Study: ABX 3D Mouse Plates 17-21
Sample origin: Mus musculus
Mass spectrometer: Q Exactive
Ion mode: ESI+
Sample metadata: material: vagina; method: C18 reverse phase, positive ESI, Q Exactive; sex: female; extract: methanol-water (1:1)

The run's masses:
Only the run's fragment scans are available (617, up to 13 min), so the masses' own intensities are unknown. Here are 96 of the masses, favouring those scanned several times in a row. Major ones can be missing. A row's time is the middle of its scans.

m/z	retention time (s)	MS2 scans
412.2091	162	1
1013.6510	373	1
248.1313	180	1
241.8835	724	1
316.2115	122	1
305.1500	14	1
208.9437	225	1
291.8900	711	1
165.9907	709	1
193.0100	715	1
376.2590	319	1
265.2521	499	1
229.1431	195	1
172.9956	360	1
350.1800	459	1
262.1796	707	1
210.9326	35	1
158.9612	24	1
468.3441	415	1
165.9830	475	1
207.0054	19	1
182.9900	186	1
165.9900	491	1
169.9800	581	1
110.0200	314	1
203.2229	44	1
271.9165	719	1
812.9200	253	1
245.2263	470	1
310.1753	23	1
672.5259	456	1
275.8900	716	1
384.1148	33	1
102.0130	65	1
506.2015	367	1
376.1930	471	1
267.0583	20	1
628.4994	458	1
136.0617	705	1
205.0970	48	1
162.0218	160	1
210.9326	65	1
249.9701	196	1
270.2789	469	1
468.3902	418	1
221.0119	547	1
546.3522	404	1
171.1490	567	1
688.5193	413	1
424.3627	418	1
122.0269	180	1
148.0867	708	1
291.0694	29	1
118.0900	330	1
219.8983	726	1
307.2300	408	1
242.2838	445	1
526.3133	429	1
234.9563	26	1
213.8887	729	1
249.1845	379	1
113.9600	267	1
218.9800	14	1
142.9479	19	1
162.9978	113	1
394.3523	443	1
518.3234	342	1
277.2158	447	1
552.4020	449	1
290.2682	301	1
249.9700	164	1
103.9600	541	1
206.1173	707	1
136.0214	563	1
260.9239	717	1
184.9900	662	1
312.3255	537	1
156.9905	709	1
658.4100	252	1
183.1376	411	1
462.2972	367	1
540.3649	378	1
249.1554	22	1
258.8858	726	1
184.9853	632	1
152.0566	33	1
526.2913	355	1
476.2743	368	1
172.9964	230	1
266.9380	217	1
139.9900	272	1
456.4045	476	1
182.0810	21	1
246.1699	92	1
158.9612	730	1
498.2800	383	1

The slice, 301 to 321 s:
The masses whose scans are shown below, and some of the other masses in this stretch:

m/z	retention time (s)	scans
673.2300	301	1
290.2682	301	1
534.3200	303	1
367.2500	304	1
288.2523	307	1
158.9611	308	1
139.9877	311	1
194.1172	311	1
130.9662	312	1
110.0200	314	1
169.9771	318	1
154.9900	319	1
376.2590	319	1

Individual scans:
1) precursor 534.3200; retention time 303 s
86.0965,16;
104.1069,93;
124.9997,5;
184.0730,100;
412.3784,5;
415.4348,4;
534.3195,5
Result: Probably PC 18:2, C26H48NO8P, as [M+H]+.
Peak formulas, by exact mass: 86.0965 = C5H12N+ | 104.1069 = C5H14NO+ | 124.9997 = C2H6O4P+ | 184.0730 = C5H15NO4P+ | 534.3195 = C26H49NO8P+ (precursor)

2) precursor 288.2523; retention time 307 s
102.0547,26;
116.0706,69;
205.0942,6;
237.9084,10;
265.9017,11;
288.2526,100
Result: Tentative composition C16H34NO3+.
Peak formulas, by exact mass: 102.0547 = C4H8NO2+ | 116.0706 = C5H10NO2+ | 288.2526 = C16H34NO3+ (precursor)

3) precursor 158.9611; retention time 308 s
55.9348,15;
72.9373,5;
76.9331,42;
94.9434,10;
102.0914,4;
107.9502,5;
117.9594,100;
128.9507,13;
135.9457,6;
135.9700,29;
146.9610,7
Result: Reads as inorganic or metal-containing ion.

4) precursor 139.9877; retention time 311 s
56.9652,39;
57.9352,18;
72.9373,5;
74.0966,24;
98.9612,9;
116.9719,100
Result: Reads as inorganic or metal-containing ion.

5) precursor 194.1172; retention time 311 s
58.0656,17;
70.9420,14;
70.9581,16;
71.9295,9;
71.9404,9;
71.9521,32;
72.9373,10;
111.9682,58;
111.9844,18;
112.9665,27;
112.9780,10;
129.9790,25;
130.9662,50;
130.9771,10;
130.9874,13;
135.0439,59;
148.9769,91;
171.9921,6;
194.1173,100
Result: The ion is C11H16NO2+. Some main peaks are unassigned, so the spectrum may be mixed.

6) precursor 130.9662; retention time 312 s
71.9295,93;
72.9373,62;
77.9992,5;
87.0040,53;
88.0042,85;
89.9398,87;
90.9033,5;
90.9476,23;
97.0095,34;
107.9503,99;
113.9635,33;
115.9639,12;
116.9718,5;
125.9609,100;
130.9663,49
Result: Reads as iron adduct ion (FeC2H5NO2+).

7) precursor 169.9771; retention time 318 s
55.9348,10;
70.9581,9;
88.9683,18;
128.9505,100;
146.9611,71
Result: Reads as inorganic or metal-containing ion.

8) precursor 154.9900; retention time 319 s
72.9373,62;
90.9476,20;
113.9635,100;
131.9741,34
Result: Reads as inorganic or metal-containing ion.

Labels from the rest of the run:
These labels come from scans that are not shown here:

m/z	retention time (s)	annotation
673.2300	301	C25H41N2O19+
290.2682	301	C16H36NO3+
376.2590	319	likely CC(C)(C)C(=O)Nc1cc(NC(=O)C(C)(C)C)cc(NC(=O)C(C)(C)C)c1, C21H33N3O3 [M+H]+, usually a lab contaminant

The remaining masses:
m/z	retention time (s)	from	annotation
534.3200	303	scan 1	likely PC 18:2, C26H48NO8P [M+H]+
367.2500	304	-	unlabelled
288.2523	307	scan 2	tentatively C16H34NO3+
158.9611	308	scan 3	probably an inorganic or metal-containing ion
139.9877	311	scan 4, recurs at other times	probably an inorganic or metal-containing ion (perhaps background, or a peak's tail)
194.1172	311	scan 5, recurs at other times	probably C11H16NO2+ (the spectrum may be mixed) (perhaps background, or a peak's tail)
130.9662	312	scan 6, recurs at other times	probably an iron adduct ion (perhaps background, or a peak's tail)
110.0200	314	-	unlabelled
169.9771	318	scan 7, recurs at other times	probably an inorganic or metal-containing ion (perhaps background, or a peak's tail)
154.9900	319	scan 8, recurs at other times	probably an inorganic or metal-containing ion (perhaps background, or a peak's tail)